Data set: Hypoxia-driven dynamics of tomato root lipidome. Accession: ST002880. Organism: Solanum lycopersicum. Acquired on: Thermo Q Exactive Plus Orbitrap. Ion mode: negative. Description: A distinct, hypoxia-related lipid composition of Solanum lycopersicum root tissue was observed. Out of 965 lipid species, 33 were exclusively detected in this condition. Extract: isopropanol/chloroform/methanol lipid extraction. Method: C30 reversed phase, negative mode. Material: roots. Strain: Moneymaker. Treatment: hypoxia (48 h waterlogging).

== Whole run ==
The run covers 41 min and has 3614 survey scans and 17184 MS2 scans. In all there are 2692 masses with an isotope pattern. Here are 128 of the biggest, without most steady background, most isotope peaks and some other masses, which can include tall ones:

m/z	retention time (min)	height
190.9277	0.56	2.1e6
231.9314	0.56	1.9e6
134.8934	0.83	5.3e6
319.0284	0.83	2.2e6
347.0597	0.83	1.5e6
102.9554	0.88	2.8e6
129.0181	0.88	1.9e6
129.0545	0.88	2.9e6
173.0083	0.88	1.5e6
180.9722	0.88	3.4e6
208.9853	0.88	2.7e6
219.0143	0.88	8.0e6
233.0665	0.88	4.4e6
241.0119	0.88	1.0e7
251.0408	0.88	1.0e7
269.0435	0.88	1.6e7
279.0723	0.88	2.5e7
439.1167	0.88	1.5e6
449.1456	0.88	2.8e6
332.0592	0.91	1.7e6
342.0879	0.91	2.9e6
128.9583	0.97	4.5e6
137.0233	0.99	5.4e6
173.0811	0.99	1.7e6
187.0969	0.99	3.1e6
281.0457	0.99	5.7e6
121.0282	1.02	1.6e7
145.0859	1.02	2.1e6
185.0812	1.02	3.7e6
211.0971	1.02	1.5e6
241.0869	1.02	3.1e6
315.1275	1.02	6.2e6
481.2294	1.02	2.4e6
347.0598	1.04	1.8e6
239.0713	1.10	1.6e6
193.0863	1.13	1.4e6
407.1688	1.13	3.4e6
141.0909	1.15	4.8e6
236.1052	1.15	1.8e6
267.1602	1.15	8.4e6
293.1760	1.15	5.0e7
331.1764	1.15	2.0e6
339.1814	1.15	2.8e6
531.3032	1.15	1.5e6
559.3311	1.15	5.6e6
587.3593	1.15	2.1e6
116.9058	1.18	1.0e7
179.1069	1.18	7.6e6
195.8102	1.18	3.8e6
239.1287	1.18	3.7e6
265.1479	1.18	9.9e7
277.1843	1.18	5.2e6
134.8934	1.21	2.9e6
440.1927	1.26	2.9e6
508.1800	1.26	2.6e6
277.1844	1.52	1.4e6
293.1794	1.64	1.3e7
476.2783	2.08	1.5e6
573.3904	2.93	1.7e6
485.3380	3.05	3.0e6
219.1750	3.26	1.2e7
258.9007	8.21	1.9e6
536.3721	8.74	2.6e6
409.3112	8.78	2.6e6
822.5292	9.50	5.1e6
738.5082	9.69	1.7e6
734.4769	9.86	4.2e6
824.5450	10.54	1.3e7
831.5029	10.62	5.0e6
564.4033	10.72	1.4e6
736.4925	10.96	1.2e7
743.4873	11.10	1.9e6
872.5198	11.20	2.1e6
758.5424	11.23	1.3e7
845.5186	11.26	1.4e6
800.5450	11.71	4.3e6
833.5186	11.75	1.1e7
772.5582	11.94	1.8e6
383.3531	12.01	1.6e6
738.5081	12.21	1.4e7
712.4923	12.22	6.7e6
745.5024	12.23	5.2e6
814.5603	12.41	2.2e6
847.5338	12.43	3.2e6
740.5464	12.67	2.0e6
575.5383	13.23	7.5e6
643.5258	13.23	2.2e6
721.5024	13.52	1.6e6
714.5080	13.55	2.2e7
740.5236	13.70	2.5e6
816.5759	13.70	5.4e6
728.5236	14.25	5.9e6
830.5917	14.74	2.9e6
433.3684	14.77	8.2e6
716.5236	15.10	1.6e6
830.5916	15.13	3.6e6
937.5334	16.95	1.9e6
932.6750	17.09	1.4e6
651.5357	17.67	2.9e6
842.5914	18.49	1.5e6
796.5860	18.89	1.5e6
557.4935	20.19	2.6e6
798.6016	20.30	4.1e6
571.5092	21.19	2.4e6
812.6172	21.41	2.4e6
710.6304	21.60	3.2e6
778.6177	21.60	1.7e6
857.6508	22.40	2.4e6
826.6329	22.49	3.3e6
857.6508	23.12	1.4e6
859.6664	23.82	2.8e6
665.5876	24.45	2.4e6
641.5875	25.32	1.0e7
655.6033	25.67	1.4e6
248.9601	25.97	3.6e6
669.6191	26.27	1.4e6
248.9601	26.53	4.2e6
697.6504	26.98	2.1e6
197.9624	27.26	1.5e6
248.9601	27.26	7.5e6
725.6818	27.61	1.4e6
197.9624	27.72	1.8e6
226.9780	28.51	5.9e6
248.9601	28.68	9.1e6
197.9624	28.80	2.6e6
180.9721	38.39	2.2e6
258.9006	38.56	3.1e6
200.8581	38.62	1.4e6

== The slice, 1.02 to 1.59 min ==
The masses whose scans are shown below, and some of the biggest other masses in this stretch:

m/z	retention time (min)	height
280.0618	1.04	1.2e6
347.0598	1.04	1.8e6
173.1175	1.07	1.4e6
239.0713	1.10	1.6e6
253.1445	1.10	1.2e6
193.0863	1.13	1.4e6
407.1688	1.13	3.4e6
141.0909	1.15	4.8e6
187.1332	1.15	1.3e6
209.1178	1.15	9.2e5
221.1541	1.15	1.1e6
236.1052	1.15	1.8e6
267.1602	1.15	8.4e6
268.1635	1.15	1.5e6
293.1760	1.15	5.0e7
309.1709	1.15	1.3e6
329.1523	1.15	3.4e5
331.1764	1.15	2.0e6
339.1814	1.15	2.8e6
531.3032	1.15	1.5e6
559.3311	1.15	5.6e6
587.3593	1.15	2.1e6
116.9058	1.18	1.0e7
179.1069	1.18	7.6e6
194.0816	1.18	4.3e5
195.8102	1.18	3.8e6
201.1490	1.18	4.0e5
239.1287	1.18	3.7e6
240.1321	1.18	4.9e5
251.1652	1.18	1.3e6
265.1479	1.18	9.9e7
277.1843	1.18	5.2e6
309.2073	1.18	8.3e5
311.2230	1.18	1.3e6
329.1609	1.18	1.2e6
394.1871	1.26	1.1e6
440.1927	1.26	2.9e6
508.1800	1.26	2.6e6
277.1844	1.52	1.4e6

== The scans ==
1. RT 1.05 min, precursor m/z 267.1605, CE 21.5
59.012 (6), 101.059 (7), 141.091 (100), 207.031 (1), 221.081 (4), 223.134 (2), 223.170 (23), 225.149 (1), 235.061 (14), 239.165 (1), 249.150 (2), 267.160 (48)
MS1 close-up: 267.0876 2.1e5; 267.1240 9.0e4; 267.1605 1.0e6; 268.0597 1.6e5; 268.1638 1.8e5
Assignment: Ion formula C15H23O4-; adduct and structure open.

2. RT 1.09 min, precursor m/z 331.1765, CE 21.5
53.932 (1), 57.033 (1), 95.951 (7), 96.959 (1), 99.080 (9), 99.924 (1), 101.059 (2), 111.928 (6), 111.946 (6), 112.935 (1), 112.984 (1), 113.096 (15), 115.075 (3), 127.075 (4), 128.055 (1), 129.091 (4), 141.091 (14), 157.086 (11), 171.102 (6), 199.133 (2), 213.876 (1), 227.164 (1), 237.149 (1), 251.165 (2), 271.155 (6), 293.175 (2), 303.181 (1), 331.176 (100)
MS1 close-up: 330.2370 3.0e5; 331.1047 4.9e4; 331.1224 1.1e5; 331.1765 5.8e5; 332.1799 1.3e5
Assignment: Ion formula probably C16H27O7-. Another ion of the same compound would help confirm this.

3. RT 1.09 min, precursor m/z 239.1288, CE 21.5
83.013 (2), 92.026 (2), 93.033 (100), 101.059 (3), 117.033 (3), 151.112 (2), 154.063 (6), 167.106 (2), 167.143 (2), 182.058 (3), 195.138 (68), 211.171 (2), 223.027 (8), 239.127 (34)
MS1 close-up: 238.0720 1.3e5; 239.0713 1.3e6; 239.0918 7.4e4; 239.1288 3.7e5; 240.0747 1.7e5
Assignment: Ion formula probably C13H19O4-. A better scan would help confirm this. The spectrum may be mixed.

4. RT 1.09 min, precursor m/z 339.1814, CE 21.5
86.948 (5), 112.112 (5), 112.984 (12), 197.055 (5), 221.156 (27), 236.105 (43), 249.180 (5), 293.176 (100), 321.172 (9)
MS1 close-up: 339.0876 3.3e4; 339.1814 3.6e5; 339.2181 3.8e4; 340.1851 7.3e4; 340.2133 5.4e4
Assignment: Ion formula C18H27O6-; adduct and structure open. Another ion of the same compound would help confirm this.
Peaks: m/z 236.105 C13H16O4-•; m/z 293.176 C17H25O4- loss of CH2O2

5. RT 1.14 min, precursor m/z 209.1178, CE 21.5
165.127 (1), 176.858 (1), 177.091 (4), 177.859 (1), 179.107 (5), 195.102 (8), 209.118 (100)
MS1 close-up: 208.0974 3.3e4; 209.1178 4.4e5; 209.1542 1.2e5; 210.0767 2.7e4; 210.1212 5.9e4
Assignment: Ion formula probably C12H17O3-. May be an in-source fragment.
Peaks: m/z 177.091 C11H13O2- loss of CH4O; m/z 179.107 C11H15O2- loss of CH2O; m/z 195.102 C11H15O3- loss of CH2; m/z 209.118 precursor

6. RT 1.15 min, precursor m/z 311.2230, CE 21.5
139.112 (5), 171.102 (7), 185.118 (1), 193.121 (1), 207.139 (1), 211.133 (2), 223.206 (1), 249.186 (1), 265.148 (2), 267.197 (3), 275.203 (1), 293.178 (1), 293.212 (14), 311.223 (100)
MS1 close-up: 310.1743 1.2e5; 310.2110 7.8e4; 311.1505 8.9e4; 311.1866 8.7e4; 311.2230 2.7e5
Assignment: Ion formula C18H31O4-; adduct and structure open. Likely class: Fatty Acyls.
Peaks: m/z 171.102 C9H15O3- loss of C9H16O; m/z 185.118 C10H17O3- loss of C8H14O; m/z 207.139 C13H19O2- loss of C5H12O2; m/z 211.133 C12H19O3- loss of C6H12O; m/z 223.206 C15H27O- loss of C3H4O3; m/z 249.186 C16H25O2- loss of C2H6O2; m/z 267.197 C16H27O3- loss of C2H4O; m/z 293.212 C18H29O3- loss of H2O; m/z 311.223 precursor

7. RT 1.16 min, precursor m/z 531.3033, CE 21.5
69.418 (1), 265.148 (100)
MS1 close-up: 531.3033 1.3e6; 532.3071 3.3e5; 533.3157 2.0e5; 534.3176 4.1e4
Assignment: Ion formula C24H51O8S2-; adduct and structure open. Likely class: Organic sulfuric acids and derivatives. Another ion of the same compound would help confirm this.
Peaks: m/z 265.148 C12H25O4S-

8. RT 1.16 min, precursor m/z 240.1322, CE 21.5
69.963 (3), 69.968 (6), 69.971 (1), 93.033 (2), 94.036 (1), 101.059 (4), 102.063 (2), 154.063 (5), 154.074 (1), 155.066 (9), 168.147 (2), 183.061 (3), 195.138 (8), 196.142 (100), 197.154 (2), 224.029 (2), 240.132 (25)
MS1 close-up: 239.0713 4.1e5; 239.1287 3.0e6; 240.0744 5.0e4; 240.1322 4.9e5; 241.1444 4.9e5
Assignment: Ion formula probably C13H19O4-. What was isolated is the M+1 isotope of that ion.

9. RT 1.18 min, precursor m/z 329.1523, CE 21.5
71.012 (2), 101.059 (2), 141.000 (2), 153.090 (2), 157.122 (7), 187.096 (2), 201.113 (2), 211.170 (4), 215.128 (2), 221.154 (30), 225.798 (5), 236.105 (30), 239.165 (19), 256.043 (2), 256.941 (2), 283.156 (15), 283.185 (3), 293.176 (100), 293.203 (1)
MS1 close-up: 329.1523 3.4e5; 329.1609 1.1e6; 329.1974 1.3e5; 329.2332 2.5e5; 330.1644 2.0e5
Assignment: Appears at about the same time as scan 4, and together they fit one molecule, C17H26O4, as [M+HCOO]- there and [M+Cl]- here. That would make the ion C17H26ClO4-.
Peaks: m/z 221.154 C14H21O2- loss of C3H5ClO2; m/z 239.165 C14H23O3- loss of C3H3ClO; m/z 293.176 C17H25O4- loss of HCl

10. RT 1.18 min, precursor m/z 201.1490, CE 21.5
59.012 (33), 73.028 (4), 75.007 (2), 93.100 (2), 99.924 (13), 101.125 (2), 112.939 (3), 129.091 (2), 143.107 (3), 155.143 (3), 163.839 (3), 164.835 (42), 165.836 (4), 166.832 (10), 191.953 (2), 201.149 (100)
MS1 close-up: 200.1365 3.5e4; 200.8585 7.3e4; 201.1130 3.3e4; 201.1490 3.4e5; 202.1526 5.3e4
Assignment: Ion formula probably C11H21O3-.

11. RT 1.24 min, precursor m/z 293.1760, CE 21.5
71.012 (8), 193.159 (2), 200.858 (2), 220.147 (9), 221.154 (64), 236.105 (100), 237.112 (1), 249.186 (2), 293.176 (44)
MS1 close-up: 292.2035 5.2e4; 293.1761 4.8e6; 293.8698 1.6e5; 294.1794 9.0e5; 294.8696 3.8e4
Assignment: Elutes with scan 9, and the two masses fit one molecule, C17H26O4, as [M+Cl]- there and [M-H]- here. The ion is then C17H25O4-.
Peaks: m/z 221.154 C14H21O2- loss of C3H4O2; m/z 236.105 C13H16O4-•; m/z 293.176 precursor

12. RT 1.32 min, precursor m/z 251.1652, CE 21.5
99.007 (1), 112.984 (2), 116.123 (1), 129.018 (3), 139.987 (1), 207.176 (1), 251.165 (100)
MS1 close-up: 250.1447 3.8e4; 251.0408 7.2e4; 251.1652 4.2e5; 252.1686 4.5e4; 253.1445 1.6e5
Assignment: This mass peaks at the same time as that of scan 2, whose fragments include this mass, so it may be a piece formed before the scan. Without that clue: Ion formula probably C15H23O3-. A better scan would help confirm this.

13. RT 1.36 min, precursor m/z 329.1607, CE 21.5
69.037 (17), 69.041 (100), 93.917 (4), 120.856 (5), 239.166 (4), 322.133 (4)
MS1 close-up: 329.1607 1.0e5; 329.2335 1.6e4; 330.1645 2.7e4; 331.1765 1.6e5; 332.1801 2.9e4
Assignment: Ion formula probably C16H25O7-. A better scan would help confirm this. Much of the strong signal is not assigned to this ion.

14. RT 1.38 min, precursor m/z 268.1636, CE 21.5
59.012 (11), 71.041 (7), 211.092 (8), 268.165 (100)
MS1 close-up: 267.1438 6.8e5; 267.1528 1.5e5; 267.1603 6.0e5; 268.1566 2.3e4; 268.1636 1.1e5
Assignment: Ion formula probably C15H23O4-. What was isolated is the M+1 isotope of that ion.

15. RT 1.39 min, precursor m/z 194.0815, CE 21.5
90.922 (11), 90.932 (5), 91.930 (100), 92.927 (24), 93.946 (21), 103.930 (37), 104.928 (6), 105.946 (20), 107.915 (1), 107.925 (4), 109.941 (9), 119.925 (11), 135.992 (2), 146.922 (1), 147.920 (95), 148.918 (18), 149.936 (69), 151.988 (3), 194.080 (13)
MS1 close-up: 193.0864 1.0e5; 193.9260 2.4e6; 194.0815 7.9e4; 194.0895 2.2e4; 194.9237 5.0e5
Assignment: Reads as inorganic or metal-containing ion. The spectrum may be mixed.

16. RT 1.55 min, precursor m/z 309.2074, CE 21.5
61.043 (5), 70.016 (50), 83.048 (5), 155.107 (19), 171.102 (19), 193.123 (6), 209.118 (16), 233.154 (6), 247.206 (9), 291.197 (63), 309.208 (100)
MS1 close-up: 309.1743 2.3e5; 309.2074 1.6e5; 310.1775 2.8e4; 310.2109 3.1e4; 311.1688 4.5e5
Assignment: Ion formula C18H29O4-; adduct and structure open.
Peaks: m/z 155.107 C9H15O2- loss of C9H14O2; m/z 171.102 C9H15O3- loss of C9H14O; m/z 193.123 C12H17O2- loss of C6H12O2; m/z 209.118 C12H17O3- loss of C6H12O; m/z 233.154 C15H21O2- loss of C3H8O2; m/z 247.206 C17H27O- loss of CH2O3; m/z 291.197 C18H27O3- loss of H2O; m/z 309.208 precursor

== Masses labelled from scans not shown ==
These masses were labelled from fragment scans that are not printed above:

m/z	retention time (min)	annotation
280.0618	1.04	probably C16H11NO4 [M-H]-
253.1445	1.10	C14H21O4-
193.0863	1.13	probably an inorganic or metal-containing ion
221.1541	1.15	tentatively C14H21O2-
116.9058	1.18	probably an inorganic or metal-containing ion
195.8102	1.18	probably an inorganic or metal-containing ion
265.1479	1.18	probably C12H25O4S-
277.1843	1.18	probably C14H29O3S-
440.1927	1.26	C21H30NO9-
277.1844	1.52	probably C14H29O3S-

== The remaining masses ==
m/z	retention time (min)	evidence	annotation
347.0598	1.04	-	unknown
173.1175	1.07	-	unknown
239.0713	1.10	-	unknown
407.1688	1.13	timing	probably [M+CF3COO]- of the molecule that gives 329.1523 (C17H26O4)
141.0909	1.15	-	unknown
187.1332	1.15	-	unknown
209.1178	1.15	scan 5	tentatively C12H17O3-
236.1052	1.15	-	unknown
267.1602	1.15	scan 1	probably C15H23O4-
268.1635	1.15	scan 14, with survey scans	probably an isotope peak of 267.1602
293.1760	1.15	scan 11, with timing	probably [M-H]- of the molecule that gives 329.1523 (C17H26O4)
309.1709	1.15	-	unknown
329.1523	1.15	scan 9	probably C17H26O4 [M+Cl]- (the spectrum may be mixed)
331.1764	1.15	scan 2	tentatively C16H27O7-
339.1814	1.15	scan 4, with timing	probably [M+HCOO]- of the molecule that gives 329.1523 (C17H26O4)
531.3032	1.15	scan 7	probably C24H51O8S2-
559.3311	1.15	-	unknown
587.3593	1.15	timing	probably [2M-H]- of the molecule that gives 329.1523 (C17H26O4)
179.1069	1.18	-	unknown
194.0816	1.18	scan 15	probably an inorganic or metal-containing ion
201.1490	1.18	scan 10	tentatively C11H21O3-
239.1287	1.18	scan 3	tentatively C13H19O4- (the spectrum may be mixed)
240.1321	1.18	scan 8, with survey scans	probably an isotope peak of 239.1287
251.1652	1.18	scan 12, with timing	C15H23O3-, probably an in-source fragment of the molecule that gives 331.1764 (tentatively C16H27O7-)
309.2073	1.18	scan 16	C18H29O4-
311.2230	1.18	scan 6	C18H31O4-
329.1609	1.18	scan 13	tentatively C16H25O7- (the spectrum may be mixed)
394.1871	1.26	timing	probably [M-H]- of the molecule that gives 440.1927 (C20H29NO7)
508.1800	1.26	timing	probably [M+HCOO+HCOONa]- of the molecule that gives 440.1927 (C20H29NO7)

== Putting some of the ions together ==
- At 1.15 min, 5 masses probably come from one molecule, C17H26O4: 329.1523 [M+Cl]-, 293.1760 [M-H]-, 339.1814 [M+HCOO]-, 407.1688 [M+CF3COO]- and 587.3593 [2M-H]-.
- At 1.26 min, 3 masses probably come from one molecule, C20H29NO7: 440.1927 [M+HCOO]-, 394.1871 [M-H]- and 508.1800 [M+HCOO+HCOONa]-.